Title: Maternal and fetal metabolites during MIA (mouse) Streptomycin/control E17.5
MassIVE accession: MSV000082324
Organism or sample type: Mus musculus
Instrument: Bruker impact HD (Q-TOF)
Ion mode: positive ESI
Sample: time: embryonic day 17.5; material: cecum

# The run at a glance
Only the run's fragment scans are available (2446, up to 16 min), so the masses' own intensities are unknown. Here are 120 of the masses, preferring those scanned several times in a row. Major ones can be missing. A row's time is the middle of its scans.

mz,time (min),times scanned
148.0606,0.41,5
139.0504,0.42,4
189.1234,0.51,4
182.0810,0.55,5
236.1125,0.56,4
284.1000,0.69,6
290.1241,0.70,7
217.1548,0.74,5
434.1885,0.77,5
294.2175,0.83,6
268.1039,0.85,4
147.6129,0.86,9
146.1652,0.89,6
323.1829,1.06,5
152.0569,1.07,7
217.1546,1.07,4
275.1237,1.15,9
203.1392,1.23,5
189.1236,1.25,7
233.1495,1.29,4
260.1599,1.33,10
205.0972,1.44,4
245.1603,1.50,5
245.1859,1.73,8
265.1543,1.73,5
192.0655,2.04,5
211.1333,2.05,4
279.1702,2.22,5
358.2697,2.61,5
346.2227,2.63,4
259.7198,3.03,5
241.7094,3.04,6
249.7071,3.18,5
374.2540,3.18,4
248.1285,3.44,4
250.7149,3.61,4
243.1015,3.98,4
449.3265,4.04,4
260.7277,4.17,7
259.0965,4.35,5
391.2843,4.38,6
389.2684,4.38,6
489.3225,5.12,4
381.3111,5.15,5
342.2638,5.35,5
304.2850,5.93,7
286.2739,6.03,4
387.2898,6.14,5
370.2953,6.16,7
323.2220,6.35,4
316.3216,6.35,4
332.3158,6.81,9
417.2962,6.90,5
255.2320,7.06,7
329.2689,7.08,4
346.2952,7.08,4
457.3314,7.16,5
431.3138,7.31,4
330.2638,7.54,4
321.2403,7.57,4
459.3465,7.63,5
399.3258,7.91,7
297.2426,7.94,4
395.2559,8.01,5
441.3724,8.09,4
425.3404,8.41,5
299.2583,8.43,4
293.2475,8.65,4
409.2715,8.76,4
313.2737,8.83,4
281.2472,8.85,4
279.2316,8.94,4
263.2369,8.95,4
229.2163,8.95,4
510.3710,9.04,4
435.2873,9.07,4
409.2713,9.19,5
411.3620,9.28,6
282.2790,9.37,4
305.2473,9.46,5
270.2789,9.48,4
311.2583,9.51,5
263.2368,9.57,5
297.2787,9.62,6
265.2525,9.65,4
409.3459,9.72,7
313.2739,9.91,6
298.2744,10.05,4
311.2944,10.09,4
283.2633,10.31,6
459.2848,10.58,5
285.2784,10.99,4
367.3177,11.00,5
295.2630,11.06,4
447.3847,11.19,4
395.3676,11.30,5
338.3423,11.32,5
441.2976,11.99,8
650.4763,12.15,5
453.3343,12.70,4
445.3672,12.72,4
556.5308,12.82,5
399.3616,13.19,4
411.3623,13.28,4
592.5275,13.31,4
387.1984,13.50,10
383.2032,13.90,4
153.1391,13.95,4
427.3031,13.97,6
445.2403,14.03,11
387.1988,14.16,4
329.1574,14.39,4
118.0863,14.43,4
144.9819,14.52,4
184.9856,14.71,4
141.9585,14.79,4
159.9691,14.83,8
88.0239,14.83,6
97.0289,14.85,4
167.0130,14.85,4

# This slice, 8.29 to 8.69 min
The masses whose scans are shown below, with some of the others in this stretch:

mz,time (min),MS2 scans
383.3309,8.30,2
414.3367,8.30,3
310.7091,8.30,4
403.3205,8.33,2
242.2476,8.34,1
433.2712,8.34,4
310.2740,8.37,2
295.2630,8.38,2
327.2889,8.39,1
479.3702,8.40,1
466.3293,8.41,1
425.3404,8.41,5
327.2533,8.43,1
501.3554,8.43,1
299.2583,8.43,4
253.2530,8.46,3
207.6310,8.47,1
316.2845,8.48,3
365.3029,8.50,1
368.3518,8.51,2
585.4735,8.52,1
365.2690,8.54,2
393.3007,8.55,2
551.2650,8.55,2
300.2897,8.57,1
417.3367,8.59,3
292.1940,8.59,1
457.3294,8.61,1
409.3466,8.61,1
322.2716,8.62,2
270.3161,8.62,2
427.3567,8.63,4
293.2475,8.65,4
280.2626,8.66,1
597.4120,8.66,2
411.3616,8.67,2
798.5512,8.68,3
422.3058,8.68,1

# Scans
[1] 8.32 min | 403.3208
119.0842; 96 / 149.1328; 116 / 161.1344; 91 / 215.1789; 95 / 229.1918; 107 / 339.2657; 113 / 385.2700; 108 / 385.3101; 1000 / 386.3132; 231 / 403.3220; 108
Composition C26H43O3+; not identified further. This scan alone may not settle the call.
Peaks: 149.1328 C11H17+ | 215.1789 C16H23+ | 385.3101 C26H41O2+ loss of H2O | 403.3220 C26H43O3+ precursor

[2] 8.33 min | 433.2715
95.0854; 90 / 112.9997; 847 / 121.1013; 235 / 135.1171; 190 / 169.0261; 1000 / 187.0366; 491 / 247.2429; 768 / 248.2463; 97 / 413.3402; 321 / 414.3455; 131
Ion formula probably C22H42O6P+.
Structure candidates for C22H41O6P [M+H]+, most likely first: 0.14 CCCCCC=CCC=CCCCCCCC=COCC(O)COP(=O)(O)OC (in silico) | 0.04 CCCCCCCCC=CCCCCCCCC(=O)OCC1COP(=O)(OC)O1 | 0.82 none of these
Peaks: 95.0854 C7H11+ | 112.9997 CH6O4P+ | 121.1013 C9H13+ | 135.1171 C10H15+ | 169.0261 C4H10O5P+ | 187.0366 C4H12O6P+ | 247.2429 C18H31+

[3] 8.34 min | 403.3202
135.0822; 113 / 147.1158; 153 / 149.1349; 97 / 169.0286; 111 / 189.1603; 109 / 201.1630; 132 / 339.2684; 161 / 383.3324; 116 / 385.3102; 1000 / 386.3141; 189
Composition C26H43O3+; not identified further.
Peaks: 201.1630 C15H21+ | 339.2684 C24H35O+ | 385.3102 C26H41O2+ loss of H2O

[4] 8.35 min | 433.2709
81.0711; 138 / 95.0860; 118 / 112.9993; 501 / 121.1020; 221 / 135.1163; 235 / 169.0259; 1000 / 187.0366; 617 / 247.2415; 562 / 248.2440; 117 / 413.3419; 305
Ion formula probably C22H42O6P+.
Structure candidates for C22H41O6P [M+H]+, most likely first: 0.14 CCCCCC=CCC=CCCCCCCC=COCC(O)COP(=O)(O)OC (in silico) | 0.04 CCCCCCCCC=CCCCCCCCC(=O)OCC1COP(=O)(OC)O1 | 0.82 none of these
Peaks: 95.0860 C7H11+ | 112.9993 CH6O4P+ | 121.1020 C9H13+ | 135.1163 C10H15+ | 169.0259 C4H10O5P+ | 187.0366 C4H12O6P+ | 247.2415 C18H31+

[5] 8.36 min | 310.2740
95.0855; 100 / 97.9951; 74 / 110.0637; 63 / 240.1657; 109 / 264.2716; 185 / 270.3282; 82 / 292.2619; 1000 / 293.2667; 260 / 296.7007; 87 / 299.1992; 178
Composition C19H36NO2+; not identified further.

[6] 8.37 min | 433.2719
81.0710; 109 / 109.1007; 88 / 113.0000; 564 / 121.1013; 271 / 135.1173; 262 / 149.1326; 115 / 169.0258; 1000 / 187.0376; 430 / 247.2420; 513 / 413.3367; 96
Ion formula probably C22H42O6P+.
Structure candidates for C22H41O6P [M+H]+, most likely first: 0.14 CCCCCC=CCC=CCCCCCCC=COCC(O)COP(=O)(O)OC (in silico) | 0.04 CCCCCCCCC=CCCCCCCCC(=O)OCC1COP(=O)(OC)O1 | 0.82 none of these
Peaks: 109.1007 C8H13+ | 113.0000 CH6O4P+ | 121.1013 C9H13+ | 135.1173 C10H15+ | 149.1326 C11H17+ | 169.0258 C4H10O5P+ | 187.0376 C4H12O6P+ | 247.2420 C18H31+

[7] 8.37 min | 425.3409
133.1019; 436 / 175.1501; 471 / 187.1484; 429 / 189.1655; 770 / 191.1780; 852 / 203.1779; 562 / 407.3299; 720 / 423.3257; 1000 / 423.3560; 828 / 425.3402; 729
Ion formula probably C29H45O2+. This scan alone may not settle the call.

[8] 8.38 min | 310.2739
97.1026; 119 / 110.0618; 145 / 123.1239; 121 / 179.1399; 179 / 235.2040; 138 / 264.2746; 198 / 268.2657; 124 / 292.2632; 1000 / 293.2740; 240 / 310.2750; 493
Composition C19H36NO2+; not identified further.

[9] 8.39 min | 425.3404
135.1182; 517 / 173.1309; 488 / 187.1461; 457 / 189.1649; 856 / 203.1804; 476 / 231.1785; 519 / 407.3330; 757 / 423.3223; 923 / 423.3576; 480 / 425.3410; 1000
Ion formula probably C29H45O2+. This scan alone may not settle the call.

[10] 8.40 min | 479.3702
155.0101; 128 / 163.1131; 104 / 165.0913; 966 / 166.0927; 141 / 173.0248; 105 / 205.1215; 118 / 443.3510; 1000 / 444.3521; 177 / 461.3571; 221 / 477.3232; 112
Fragments with one fitting formula: 165.0913 C10H13O2+. Tentative formulas, best first: C27H52NaO5+ 0.20.

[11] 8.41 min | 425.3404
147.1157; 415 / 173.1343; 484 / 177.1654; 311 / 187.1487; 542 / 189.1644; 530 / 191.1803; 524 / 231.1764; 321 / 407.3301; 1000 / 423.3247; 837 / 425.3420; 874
Ion formula probably C29H45O2+.

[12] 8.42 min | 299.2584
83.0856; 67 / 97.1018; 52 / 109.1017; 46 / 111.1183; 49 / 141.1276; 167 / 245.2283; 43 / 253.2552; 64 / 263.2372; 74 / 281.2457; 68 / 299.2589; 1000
Ion C18H35O3+, likely [M+H]+ of C18H34O3; structure open.
Structure candidates for C18H34O3 [M+H]+, most likely first: 0.26 10-Oxooctadecanoic acid, CCCCCCCCC(=O)CCCCCCCCC(=O)O | 0.05 FA 18:1+1O, CCCCCCCCC1OC1CCCCCCCC(=O)O | 0.69 none of these
Peaks: 83.0856 C6H11+ | 97.1018 C7H13+ | 109.1017 C8H13+ | 141.1276 C9H17O+ | 263.2372 C18H31O+ loss of 2 H2O | 299.2589 C18H35O3+ precursor

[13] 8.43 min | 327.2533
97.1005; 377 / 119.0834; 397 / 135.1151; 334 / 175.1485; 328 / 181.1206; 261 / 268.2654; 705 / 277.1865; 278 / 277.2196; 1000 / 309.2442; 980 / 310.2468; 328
Ion formula probably C19H35O4+. Some main peaks are unassigned, so the spectrum may be mixed.

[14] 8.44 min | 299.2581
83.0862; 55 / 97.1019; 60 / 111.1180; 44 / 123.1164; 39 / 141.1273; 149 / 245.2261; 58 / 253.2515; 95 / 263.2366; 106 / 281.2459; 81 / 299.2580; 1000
Ion C18H35O3+, likely [M+H]+ of C18H34O3; structure open. Class: Fatty Acyls.
Structure candidates for C18H34O3 [M+H]+, most likely first: 0.26 10-Oxooctadecanoic acid, CCCCCCCCC(=O)CCCCCCCCC(=O)O | 0.05 FA 18:1+1O, CCCCCCCCC1OC1CCCCCCCC(=O)O | 0.69 none of these
Peaks: 83.0862 C6H11+ | 97.1019 C7H13+ | 123.1164 C9H15+ | 141.1273 C9H17O+ | 245.2261 C18H29+ loss of 3 H2O | 263.2366 C18H31O+ loss of 2 H2O | 299.2580 C18H35O3+ precursor

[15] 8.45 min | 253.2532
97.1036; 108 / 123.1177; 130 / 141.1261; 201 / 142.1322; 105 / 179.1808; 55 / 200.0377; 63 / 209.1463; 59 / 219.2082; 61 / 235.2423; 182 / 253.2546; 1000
Mass differences fit H2O to 235.2423.

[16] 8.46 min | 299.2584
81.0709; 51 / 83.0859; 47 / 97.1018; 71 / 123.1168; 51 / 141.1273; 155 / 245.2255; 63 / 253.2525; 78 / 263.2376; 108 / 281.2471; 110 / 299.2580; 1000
Composition C18H35O3+; not identified further. Class: Fatty Acyls.
Peaks: 83.0859 C6H11+ | 97.1018 C7H13+ | 123.1168 C9H15+ | 141.1273 C9H17O+ | 253.2525 C17H33O+ loss of CH2O2 | 263.2376 C18H31O+ loss of 2 H2O | 281.2471 C18H33O2+ loss of H2O | 299.2580 C18H35O3+ precursor

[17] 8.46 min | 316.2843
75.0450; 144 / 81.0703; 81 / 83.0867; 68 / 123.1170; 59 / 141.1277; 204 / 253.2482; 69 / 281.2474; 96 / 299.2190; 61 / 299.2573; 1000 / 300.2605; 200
Comes out with scan 12, and together they fit one molecule, C18H34O3, as [M+H]+ there and [M+NH4]+ here. So this ion is probably C18H38NO3+.
Peaks: 75.0450 C3H7O2+ | 81.0703 C6H9+ | 123.1170 C9H15+ | 141.1277 C9H17O+ | 281.2474 C18H33O2+ loss of H2O + NH3 | 299.2573 C18H35O3+ loss of NH3

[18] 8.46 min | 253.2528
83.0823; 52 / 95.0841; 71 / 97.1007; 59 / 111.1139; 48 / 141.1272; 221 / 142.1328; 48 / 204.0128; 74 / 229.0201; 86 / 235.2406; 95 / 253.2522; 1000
Ion formula probably C17H33O+.

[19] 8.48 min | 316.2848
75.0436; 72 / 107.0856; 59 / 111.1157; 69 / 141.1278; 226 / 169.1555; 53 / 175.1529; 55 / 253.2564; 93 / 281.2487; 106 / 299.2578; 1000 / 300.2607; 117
Elutes with scan 12, and together they fit one molecule, C18H34O3, as [M+H]+ there and [M+NH4]+ here. The ion is then C18H38NO3+.
Peaks: 75.0436 C3H7O2+ | 107.0856 C8H11+ | 141.1278 C9H17O+ | 281.2487 C18H33O2+ loss of H2O + NH3 | 299.2578 C18H35O3+ loss of NH3

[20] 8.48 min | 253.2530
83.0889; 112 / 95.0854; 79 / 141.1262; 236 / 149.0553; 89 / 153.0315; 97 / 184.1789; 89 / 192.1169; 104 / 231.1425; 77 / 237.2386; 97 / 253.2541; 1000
Ion formula probably C17H33O+. This scan alone may not settle the call.

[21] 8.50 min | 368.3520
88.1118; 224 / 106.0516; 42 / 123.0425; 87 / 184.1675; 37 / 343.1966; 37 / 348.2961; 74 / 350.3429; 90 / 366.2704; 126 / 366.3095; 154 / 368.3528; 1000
Composition C23H46NO2+; not identified further.

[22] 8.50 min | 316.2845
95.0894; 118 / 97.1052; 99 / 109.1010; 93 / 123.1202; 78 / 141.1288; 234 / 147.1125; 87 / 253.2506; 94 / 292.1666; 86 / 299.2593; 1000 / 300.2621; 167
Comes out with scan 12, and together they fit one molecule, C18H34O3, as [M+H]+ there and [M+NH4]+ here. The ion is then C18H38NO3+.
Peaks: 109.1010 C8H13+ | 299.2593 C18H35O3+ loss of NH3

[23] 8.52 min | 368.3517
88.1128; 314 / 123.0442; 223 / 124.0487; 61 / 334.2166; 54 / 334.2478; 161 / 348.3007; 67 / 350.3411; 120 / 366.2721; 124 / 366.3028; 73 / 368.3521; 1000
Composition C23H46NO2+; not identified further.

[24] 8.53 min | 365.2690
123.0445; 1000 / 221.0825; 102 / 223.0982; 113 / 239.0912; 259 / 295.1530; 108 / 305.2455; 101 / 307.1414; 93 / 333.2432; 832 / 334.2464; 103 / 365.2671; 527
Composition C22H37O4+; not identified further. This scan alone may not settle the call.
Peaks: 123.0445 C7H7O2+ | 333.2432 C21H33O3+ loss of CH4O | 365.2671 C22H37O4+ precursor

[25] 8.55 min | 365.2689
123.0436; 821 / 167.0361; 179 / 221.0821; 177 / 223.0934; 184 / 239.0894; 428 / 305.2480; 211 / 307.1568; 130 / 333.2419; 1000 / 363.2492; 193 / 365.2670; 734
Composition C22H37O4+; not identified further.
Peaks: 123.0436 C7H7O2+ | 305.2480 C20H33O2+ loss of C2H4O2 | 333.2419 C21H33O3+ loss of CH4O | 365.2670 C22H37O4+ precursor

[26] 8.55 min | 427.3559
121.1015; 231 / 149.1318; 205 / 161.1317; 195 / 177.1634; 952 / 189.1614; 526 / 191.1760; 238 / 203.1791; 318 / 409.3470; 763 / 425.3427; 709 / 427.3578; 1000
Composition C29H47O2+; not identified further.
Peaks: 121.1015 C9H13+ | 149.1318 C11H17+ | 161.1317 C12H17+ | 177.1634 C13H21+ | 203.1791 C15H23+ | 409.3470 C29H45O+ loss of H2O | 427.3578 C29H47O2+ precursor

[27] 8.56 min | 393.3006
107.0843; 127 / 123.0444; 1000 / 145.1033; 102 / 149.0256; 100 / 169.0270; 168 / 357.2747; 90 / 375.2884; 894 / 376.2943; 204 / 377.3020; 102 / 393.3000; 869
Ion formula probably C24H41O4+.
Peaks: 123.0444 C7H7O2+ | 375.2884 C24H39O3+ loss of H2O | 393.3000 C24H41O4+ precursor

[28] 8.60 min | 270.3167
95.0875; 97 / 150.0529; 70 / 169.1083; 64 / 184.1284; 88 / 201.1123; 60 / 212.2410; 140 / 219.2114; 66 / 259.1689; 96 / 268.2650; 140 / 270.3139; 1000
Unassigned.

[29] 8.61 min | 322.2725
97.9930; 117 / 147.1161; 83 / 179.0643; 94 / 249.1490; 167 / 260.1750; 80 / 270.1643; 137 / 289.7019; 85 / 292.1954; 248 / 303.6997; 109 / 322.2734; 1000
Ion formula probably C18H37NNaO2+. This ion alone may not settle the call.

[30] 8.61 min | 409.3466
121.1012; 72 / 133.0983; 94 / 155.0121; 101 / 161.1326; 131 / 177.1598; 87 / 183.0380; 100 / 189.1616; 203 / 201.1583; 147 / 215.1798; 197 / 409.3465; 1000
Composition C29H45O+; not identified further. This ion alone may not settle the call.

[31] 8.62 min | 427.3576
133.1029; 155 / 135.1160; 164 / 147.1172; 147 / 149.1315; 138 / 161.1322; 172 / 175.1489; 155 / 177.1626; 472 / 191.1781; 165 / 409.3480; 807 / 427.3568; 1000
Composition C29H47O2+; not identified further. This scan alone may not settle the call.
Peaks: 135.1160 C10H15+ | 147.1172 C11H15+ | 161.1322 C12H17+ | 175.1489 C13H19+ | 409.3480 C29H45O+ loss of H2O | 427.3568 C29H47O2+ precursor

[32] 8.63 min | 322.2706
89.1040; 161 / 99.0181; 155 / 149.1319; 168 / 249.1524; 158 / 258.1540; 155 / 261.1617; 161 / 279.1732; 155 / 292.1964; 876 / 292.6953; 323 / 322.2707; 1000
Ion formula probably C18H37NNaO2+. This ion alone may not settle the call. Some main peaks are unassigned, so the spectrum may be mixed.

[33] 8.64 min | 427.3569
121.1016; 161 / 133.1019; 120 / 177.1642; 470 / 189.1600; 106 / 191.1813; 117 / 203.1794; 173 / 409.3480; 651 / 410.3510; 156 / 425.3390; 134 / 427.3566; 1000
Composition C29H47O2+; not identified further.
Peaks: 121.1016 C9H13+ | 133.1019 C10H13+ | 177.1642 C13H21+ | 203.1794 C15H23+ | 409.3480 C29H45O+ loss of H2O | 427.3566 C29H47O2+ precursor

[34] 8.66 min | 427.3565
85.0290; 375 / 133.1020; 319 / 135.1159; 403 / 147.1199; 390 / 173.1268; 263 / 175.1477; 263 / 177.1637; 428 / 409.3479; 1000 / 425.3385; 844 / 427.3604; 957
Fragments with one fitting formula: 85.0290 C4H5O2+.

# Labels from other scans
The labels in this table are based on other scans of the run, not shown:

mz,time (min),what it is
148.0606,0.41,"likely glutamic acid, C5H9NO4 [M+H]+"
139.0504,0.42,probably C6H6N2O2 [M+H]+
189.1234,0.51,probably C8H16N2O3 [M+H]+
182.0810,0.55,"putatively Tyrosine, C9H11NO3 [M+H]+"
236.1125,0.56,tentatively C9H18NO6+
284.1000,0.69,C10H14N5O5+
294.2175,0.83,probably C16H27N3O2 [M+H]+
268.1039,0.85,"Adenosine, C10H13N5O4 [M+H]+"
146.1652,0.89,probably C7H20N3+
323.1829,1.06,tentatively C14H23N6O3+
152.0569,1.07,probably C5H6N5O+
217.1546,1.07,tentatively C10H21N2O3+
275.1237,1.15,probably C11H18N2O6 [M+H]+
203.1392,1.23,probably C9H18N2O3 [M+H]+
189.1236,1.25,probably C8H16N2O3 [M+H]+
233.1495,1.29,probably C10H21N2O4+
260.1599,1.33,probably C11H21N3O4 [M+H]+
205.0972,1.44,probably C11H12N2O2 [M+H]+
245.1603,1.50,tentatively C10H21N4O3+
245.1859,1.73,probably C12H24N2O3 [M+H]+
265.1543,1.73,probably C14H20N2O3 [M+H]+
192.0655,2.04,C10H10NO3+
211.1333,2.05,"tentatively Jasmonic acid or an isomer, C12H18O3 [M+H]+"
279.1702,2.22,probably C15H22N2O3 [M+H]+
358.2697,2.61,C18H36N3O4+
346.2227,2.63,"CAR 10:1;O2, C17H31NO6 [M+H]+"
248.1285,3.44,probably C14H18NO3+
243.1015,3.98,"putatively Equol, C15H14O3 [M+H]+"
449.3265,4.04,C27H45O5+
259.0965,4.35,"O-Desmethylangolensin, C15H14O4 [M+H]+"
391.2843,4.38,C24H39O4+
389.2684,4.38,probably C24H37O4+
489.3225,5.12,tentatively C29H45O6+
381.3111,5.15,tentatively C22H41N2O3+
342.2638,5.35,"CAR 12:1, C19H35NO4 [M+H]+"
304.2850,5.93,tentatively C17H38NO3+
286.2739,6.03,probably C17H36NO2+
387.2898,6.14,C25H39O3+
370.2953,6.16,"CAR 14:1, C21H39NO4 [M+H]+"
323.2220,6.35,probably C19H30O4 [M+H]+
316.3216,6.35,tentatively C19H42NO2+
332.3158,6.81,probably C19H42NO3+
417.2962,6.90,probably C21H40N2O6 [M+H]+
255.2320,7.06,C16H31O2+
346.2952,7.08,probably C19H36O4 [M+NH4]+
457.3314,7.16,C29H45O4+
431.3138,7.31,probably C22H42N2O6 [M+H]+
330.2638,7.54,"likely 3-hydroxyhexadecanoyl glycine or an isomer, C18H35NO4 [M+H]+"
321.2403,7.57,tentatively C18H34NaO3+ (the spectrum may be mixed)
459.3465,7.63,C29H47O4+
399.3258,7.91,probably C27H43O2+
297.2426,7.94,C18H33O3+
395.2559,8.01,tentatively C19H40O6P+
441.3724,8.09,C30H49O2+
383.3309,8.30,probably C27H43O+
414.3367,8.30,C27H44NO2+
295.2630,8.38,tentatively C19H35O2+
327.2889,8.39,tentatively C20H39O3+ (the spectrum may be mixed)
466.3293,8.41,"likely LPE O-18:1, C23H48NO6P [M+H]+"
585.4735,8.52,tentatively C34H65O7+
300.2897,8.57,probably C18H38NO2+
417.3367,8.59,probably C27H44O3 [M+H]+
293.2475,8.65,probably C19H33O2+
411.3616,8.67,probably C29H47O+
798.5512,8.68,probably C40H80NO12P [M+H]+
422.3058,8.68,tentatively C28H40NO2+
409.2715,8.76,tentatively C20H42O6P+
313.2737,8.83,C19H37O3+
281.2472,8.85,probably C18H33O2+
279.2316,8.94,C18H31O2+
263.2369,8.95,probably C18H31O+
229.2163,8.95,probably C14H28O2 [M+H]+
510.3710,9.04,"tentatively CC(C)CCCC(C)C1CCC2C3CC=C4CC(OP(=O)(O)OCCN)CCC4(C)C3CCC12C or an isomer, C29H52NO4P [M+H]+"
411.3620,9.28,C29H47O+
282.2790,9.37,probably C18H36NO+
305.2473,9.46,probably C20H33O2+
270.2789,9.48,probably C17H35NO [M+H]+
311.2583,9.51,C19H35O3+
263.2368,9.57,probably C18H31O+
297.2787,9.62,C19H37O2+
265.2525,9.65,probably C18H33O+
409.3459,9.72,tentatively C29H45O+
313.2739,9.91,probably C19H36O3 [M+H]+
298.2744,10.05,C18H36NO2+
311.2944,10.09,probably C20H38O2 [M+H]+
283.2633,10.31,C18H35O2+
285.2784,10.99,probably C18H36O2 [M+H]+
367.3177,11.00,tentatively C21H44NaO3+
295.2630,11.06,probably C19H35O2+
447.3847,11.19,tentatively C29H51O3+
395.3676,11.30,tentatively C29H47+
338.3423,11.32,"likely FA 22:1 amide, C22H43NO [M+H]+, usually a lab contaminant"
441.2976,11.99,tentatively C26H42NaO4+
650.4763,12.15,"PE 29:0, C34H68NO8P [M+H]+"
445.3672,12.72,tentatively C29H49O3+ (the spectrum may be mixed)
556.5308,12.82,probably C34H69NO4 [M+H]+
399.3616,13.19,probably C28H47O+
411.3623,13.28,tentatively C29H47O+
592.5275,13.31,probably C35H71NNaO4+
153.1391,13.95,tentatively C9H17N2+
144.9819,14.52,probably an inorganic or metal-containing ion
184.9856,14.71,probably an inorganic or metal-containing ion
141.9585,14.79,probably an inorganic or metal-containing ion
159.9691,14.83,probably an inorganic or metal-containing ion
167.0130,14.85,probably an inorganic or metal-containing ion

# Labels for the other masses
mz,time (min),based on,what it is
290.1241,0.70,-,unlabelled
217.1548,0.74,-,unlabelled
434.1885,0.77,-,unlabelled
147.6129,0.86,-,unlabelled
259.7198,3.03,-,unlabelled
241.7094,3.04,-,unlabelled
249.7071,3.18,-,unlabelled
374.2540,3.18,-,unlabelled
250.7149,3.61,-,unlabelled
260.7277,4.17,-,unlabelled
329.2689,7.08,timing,probably [M+H]+ of the molecule that gives 346.2952 (C19H36O4)
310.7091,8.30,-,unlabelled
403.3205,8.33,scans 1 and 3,probably C26H43O3+
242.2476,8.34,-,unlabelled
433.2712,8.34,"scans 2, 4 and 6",tentatively C22H42O6P+
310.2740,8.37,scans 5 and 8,probably C19H36NO2+
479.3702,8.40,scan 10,unlabelled
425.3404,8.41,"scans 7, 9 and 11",tentatively C29H45O2+
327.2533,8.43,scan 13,tentatively C19H35O4+ (the spectrum may be mixed)
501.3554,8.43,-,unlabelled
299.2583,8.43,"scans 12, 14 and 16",probably C18H34O3 [M+H]+
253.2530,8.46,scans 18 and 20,tentatively C17H33O+
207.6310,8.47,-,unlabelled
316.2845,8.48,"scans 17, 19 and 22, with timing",probably [M+NH4]+ of the molecule that gives 299.2583 (C18H34O3)
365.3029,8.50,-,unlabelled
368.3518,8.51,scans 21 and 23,probably C23H46NO2+
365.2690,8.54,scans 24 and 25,probably C22H37O4+
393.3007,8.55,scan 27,tentatively C24H41O4+
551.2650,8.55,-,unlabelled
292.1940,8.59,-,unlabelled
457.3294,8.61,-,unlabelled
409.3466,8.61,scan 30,probably C29H45O+
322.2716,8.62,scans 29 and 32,tentatively C18H37NNaO2+
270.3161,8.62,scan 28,unlabelled
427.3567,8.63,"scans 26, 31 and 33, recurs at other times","C29H47O2+ (perhaps background, or a peak's tail)"
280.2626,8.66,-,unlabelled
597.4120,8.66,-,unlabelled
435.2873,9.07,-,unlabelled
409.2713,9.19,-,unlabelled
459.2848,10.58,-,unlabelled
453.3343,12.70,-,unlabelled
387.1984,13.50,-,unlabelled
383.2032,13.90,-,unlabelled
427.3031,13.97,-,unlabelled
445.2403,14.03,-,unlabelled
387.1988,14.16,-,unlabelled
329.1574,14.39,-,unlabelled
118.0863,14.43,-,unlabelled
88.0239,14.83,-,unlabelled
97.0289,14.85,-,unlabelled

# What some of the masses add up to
- At 7.08 min, 2 masses probably come from one molecule, C19H36O4: 346.2952 [M+NH4]+ and 329.2689 [M+H]+.
- At 8.43 min, 2 masses probably come from one molecule, C18H34O3: 299.2583 [M+H]+ and 316.2845 [M+NH4]+.